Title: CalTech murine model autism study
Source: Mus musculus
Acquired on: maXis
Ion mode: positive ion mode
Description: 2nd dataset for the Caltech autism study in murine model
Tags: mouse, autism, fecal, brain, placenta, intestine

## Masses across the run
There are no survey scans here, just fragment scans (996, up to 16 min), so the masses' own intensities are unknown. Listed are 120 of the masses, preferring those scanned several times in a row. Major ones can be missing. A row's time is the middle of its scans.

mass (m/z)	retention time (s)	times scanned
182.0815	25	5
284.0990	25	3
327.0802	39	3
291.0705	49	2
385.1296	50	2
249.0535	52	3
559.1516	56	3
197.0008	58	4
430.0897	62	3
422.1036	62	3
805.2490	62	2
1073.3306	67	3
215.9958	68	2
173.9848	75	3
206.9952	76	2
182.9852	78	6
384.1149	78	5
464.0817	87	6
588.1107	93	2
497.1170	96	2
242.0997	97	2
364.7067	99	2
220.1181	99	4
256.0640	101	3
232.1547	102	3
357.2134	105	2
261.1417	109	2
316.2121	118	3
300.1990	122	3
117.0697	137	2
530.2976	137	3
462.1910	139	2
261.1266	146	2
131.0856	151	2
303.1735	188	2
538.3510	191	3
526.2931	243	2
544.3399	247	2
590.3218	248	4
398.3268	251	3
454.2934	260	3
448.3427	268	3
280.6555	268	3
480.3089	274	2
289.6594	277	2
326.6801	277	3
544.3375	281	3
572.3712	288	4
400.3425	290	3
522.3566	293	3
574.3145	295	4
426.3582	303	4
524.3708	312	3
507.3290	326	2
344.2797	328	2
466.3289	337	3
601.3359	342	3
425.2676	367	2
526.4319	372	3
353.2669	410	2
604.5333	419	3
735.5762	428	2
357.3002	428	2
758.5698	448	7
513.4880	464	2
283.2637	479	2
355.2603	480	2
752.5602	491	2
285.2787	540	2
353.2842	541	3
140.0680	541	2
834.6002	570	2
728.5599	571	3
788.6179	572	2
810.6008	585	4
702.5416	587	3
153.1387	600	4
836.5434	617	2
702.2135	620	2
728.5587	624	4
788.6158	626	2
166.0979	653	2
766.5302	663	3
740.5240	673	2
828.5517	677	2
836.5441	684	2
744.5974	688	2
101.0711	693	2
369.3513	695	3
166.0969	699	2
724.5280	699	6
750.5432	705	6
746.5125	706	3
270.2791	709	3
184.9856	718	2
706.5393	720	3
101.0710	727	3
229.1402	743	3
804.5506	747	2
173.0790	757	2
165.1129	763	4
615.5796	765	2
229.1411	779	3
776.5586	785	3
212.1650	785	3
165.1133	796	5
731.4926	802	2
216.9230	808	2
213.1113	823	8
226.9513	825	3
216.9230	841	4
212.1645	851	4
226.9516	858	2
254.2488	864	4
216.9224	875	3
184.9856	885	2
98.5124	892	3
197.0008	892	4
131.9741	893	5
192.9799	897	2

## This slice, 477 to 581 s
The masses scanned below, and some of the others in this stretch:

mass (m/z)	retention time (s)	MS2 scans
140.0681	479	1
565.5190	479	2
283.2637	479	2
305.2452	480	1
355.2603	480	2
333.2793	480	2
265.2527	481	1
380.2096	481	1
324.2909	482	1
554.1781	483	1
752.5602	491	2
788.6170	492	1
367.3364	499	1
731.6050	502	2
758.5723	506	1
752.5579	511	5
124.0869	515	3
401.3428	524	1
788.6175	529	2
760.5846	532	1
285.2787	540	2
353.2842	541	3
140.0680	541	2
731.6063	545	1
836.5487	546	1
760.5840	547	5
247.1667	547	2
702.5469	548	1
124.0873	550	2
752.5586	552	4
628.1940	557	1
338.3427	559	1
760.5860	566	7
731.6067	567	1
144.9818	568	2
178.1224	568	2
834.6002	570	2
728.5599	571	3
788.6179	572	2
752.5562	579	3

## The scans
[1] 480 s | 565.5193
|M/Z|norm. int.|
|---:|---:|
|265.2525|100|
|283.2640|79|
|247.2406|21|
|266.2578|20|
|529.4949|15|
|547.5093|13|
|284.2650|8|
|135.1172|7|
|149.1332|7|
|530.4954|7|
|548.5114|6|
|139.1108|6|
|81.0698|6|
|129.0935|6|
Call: Ion formula C36H69O4+; adduct and structure open. Estimated probability 1.00. Likely class: Fatty Acyls.
Peaks: 81.0698 C6H9+; 135.1172 C10H15+; 139.1108 C9H15O+; 149.1332 C11H17+; 265.2525 C18H33O+; 283.2640 C18H35O2+; 547.5093 C36H67O3+ loss of H2O

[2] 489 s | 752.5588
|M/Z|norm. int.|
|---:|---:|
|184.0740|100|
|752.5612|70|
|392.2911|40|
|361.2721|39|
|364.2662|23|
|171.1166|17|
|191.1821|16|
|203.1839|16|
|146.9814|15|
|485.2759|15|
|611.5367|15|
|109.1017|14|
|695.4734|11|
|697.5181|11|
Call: Ion formula C43H79NO7P+; adduct and structure open. Estimated probability 0.91. Likely class: Glycerophospholipids.
Peaks: 109.1017 C8H13+; 171.1166 C13H15+; 184.0740 C5H15NO4P+; 392.2911 C20H43NO4P+; 697.5181 C40H74O7P+ loss of C3H5N; 752.5612 C43H79NO7P+ precursor

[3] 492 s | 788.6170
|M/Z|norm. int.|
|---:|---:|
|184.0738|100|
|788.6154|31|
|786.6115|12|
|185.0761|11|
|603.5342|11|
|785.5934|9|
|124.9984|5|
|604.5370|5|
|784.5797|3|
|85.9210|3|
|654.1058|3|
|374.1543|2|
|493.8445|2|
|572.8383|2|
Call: Lipid: PC 36:1 (C44H86NO8P, [M+H]+).
Peaks: 184.0738 C5H15NO4P+; 603.5342 C39H71O4+; 788.6154 C44H87NO8P+ precursor

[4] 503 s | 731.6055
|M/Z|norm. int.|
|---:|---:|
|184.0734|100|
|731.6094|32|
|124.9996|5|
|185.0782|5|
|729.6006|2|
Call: sphingomyelin; SM 36:1;O2; C41H83N2O6P; [M+H]+.
Peaks: 124.9996 C2H6O4P+; 184.0734 C5H15NO4P+; 731.6094 C41H84N2O6P+ precursor

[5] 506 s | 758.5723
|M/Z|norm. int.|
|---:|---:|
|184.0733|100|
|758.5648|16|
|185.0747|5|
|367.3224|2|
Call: [M+H]+ of PC 34:2, C42H80NO8P (rule-based lipid annotation).
Peaks: 184.0733 C5H15NO4P+; 758.5648 C42H81NO8P+ precursor

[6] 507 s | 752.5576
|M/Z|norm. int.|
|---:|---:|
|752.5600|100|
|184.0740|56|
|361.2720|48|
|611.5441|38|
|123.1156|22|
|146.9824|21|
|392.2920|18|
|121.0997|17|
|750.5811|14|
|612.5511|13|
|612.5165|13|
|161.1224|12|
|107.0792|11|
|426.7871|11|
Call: Best ion formula, uncertain: C43H79NO7P+.

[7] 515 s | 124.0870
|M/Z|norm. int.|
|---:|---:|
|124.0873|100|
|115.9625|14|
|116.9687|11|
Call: Best ion formula, uncertain: C6H10N3+. A better scan would help confirm this.

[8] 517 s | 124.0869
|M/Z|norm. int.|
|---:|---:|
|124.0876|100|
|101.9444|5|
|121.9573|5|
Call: Best ion formula, uncertain: C6H10N3+. A better scan would help confirm this.

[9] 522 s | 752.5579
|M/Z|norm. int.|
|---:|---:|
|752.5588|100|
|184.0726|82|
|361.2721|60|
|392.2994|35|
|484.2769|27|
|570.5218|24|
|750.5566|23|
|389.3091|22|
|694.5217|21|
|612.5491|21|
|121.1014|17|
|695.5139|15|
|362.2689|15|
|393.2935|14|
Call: Best ion formula, uncertain: C43H79NO7P+.

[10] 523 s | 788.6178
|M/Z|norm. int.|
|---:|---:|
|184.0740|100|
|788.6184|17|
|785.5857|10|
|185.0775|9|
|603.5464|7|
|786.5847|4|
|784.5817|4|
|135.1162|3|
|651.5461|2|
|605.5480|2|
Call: Fragments are those of a phosphatidylcholine. Mass fits PC 36:1, C44H86NO8P, as [M+H]+.
Peaks: 184.0740 C5H15NO4P+; 603.5464 C36H76O4P+; 788.6184 C44H87NO8P+ precursor

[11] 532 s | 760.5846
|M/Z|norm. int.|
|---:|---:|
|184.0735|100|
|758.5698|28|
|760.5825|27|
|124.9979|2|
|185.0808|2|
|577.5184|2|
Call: PC 34:1, C42H82NO8P, [M+H]+; phosphatidylcholine by its class-specific fragments.
Peaks: 184.0735 C5H15NO4P+; 760.5825 C42H83NO8P+ precursor

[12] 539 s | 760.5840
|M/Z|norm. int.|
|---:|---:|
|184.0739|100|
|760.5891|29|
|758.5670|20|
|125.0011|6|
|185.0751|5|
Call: Fragments are those of a phosphatidylcholine. Mass fits PC 34:1, C42H82NO8P, as [M+H]+.
Peaks: 184.0739 C5H15NO4P+; 760.5891 C42H83NO8P+ precursor

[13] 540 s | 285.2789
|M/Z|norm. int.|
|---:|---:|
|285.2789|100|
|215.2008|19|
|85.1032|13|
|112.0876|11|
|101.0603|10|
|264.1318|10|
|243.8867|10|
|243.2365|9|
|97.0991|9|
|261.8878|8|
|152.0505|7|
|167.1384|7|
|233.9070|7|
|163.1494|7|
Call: Ion formula C18H37O2+; adduct and structure open.

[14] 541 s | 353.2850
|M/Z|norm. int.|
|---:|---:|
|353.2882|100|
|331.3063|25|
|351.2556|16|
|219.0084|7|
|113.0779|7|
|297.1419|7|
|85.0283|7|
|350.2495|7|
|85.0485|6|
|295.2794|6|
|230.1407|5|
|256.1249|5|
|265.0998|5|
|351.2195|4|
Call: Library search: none. Formula: undetermined. Small ions: 85.0283 C4H5O2+.

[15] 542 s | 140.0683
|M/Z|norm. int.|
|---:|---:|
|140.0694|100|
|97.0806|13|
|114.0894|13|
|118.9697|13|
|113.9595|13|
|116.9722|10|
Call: Best ion formula, uncertain: C5H11NNaO2+. Another ion of the same compound would help confirm this.

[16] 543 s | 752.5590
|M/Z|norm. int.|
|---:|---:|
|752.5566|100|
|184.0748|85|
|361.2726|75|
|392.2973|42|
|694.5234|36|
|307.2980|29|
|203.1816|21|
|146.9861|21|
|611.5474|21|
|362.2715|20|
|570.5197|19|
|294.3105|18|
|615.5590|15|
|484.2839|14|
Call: Best ion formula, uncertain: C43H79NO7P+.

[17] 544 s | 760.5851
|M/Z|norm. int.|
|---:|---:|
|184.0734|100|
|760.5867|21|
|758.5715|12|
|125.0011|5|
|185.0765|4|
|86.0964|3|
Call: [M+H]+ of PC 34:1, C42H82NO8P (rule-based lipid annotation).
Peaks: 184.0734 C5H15NO4P+; 760.5867 C42H83NO8P+ precursor

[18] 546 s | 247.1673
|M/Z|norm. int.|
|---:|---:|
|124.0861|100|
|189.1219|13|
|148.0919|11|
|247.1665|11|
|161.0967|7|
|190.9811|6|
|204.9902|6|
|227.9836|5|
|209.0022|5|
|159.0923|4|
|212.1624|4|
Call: Best ion formula, uncertain: C12H19N6+. A better scan would help confirm this. Estimated probability 0.68.
Peaks: 124.0861 C6H10N3+; 159.0923 C10H11N2+ loss of C2H8N4; 247.1665 C12H19N6+ precursor

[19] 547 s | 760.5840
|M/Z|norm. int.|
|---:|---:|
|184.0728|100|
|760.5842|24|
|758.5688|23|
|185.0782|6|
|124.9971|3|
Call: Fragments are those of a phosphatidylcholine. Mass fits PC 34:1, C42H82NO8P, as [M+H]+.
Peaks: 184.0728 C5H15NO4P+; 760.5842 C42H83NO8P+ precursor

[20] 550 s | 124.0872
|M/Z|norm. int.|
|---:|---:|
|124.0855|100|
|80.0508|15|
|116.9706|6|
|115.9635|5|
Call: Best ion formula, uncertain: C6H10N3+. A better scan would help confirm this.

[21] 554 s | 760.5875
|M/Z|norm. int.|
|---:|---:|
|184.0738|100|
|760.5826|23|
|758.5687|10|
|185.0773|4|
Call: PC 34:1, C42H82NO8P, [M+H]+; phosphatidylcholine by its class-specific fragments.
Peaks: 184.0738 C5H15NO4P+; 760.5826 C42H83NO8P+ precursor

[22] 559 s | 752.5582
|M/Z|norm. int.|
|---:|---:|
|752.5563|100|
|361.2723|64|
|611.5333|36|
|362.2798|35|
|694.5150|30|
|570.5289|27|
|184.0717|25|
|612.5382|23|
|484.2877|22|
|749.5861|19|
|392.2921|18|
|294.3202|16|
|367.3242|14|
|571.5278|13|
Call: Best ion formula, uncertain: C43H79NO7P+. Estimated probability 0.87. Likely class: Glycerophospholipids.
Peaks: 361.2723 C23H37O3+; 367.3242 C26H41N+•; 392.2921 C20H43NO4P+; 694.5150 C40H73NO6P+ loss of C3H6O; 752.5563 C43H79NO7P+ precursor

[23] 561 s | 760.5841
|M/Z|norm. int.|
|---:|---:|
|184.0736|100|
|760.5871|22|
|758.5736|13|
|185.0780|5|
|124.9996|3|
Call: PC 34:1, C42H82NO8P, [M+H]+; phosphatidylcholine by its class-specific fragments.
Peaks: 184.0736 C5H15NO4P+; 760.5871 C42H83NO8P+ precursor

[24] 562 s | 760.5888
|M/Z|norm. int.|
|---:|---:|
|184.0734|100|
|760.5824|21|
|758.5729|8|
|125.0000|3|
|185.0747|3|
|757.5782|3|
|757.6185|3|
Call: Level 3: PC 34:1 | C42H82NO8P | [M+H]+.
Peaks: 184.0734 C5H15NO4P+; 760.5824 C42H83NO8P+ precursor

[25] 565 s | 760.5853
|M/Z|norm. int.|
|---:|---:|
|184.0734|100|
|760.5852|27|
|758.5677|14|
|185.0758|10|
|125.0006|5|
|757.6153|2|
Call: [M+H]+ of PC 34:1, C42H82NO8P (rule-based lipid annotation).
Peaks: 125.0006 C2H6O4P+; 184.0734 C5H15NO4P+; 760.5852 C42H83NO8P+ precursor

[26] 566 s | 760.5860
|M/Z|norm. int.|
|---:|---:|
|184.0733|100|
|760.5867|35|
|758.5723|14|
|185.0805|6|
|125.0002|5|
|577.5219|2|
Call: Fragments are those of a phosphatidylcholine. Mass fits PC 34:1, C42H82NO8P, as [M+H]+.
Peaks: 125.0002 C2H6O4P+; 184.0733 C5H15NO4P+; 185.0805 C9H13O4+; 760.5867 C42H83NO8P+ precursor

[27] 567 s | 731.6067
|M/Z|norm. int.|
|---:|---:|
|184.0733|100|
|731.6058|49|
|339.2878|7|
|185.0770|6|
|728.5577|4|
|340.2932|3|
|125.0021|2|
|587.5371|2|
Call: sphingomyelin; SM 36:1;O2; C41H83N2O6P; [M+H]+.
Peaks: 184.0733 C5H15NO4P+; 731.6058 C41H84N2O6P+ precursor

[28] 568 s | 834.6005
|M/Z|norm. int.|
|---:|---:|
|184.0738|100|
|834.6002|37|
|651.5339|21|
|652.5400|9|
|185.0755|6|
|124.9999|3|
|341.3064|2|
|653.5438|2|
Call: [M+H]+ of PC 40:6, C48H84NO8P (rule-based lipid annotation).
Peaks: 184.0738 C5H15NO4P+; 834.6002 C48H85NO8P+ precursor

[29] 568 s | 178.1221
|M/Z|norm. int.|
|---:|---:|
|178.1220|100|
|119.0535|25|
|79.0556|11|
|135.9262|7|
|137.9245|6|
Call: Ion formula C11H16NO+; adduct and structure open. A better scan would help confirm this.

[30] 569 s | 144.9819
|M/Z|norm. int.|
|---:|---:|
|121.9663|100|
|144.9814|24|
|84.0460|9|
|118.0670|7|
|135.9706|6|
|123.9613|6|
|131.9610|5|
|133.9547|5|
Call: Reads as inorganic or metal-containing ion. Estimated probability 0.80.

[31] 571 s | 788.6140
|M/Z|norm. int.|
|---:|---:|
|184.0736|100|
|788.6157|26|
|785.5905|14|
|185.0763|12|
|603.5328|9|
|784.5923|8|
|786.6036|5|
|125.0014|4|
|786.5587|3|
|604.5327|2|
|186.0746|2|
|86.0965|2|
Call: Fragments are those of a phosphatidylcholine. Mass fits PC 36:1, C44H86NO8P, as [M+H]+.
Peaks: 184.0736 C5H15NO4P+; 603.5328 C39H71O4+; 788.6157 C44H87NO8P+ precursor

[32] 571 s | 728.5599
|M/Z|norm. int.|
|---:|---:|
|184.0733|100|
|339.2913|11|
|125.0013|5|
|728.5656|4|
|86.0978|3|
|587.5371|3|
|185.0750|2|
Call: Ion formula C41H79NO7P+; adduct and structure open. Estimated probability 0.98. Likely class: Glycerophospholipids.
Peaks: 184.0733 C5H15NO4P+; 339.2913 C24H37N+•; 728.5656 C41H79NO7P+ precursor

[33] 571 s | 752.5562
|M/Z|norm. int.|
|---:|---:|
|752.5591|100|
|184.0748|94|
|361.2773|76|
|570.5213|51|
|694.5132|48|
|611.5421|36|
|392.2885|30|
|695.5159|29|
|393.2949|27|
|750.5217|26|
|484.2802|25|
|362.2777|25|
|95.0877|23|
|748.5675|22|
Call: Best ion formula, uncertain: C41H80NNaO7P+. Estimated probability 0.56.
Peaks: 184.0748 C12H10NO+; 361.2773 C26H35N+•; 484.2802 C23H44NNaO6P+; 570.5213 C36H69NNaO2+; 694.5132 C38H74NNaO6P+ loss of C3H6O; 752.5591 C41H80NNaO7P+ precursor

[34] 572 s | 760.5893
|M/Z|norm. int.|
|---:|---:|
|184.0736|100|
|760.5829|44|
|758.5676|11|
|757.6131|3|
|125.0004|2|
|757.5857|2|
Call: Ion C42H83NO8P+, likely [M+H]+ of C42H82NO8P; structure open. Estimated probability 0.96. Likely class: Glycerophospholipids.
Peaks: 184.0736 C5H15NO4P+; 760.5829 C42H83NO8P+ precursor

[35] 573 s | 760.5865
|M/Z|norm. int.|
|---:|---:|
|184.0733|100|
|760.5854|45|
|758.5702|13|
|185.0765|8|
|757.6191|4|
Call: PC 34:1, C42H82NO8P, [M+H]+; phosphatidylcholine by its class-specific fragments.
Peaks: 184.0733 C5H15NO4P+; 760.5854 C42H83NO8P+ precursor

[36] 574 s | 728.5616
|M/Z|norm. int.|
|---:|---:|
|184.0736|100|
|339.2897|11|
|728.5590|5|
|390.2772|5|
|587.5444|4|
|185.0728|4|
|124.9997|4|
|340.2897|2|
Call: Best ion formula, uncertain: C41H79NO7P+. Estimated probability 0.86. Likely class: Glycerophospholipids. A better scan would help confirm this.
Peaks: 184.0736 C5H15NO4P+; 339.2897 C21H39O3+; 390.2772 C20H41NO4P+; 728.5590 C41H79NO7P+ precursor

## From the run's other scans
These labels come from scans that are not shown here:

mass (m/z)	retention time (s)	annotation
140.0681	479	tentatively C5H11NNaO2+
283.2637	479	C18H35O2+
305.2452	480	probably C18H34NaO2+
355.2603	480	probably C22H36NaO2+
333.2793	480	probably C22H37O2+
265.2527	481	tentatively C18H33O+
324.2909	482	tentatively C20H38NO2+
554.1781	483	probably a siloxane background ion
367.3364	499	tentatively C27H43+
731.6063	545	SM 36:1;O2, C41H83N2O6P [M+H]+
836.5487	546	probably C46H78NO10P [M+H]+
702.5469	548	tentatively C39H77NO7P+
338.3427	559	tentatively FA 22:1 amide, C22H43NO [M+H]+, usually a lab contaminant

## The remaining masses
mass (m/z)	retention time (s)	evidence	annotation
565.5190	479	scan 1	C36H69O4+
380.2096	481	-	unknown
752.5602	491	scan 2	C43H79NO7P+
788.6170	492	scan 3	PC 36:1, C44H86NO8P [M+H]+
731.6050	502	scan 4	SM 36:1;O2, C41H83N2O6P [M+H]+
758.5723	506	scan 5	PC 34:2, C42H80NO8P [M+H]+
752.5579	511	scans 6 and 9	tentatively C43H79NO7P+
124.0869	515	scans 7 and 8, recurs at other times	tentatively C6H10N3+ (perhaps background, or a peak's tail)
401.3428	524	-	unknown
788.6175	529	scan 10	PC 36:1, C44H86NO8P [M+H]+
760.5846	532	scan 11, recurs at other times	PC 34:1, C42H82NO8P [M+H]+ (perhaps background, or a peak's tail)
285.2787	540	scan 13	probably C18H37O2+
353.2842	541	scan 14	unknown
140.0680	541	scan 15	tentatively C5H11NNaO2+
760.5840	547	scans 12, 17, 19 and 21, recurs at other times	PC 34:1, C42H82NO8P [M+H]+ (perhaps background, or a peak's tail)
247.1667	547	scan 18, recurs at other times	tentatively C12H19N6+ (perhaps background, or a peak's tail)
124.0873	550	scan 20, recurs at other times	tentatively C6H10N3+ (perhaps background, or a peak's tail)
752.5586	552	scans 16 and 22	tentatively C43H79NO7P+
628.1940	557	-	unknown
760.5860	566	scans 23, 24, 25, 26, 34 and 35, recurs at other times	PC 34:1, C42H82NO8P [M+H]+ (perhaps background, or a peak's tail)
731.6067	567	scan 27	SM 36:1;O2, C41H83N2O6P [M+H]+
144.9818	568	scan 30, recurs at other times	probably an inorganic or metal-containing ion (perhaps background, or a peak's tail)
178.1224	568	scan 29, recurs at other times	probably C11H16NO+ (perhaps background, or a peak's tail)
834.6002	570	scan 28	PC 40:6, C48H84NO8P [M+H]+
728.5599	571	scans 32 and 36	C41H79NO7P+
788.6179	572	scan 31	PC 36:1, C44H86NO8P [M+H]+
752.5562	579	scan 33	tentatively C41H80NNaO7P+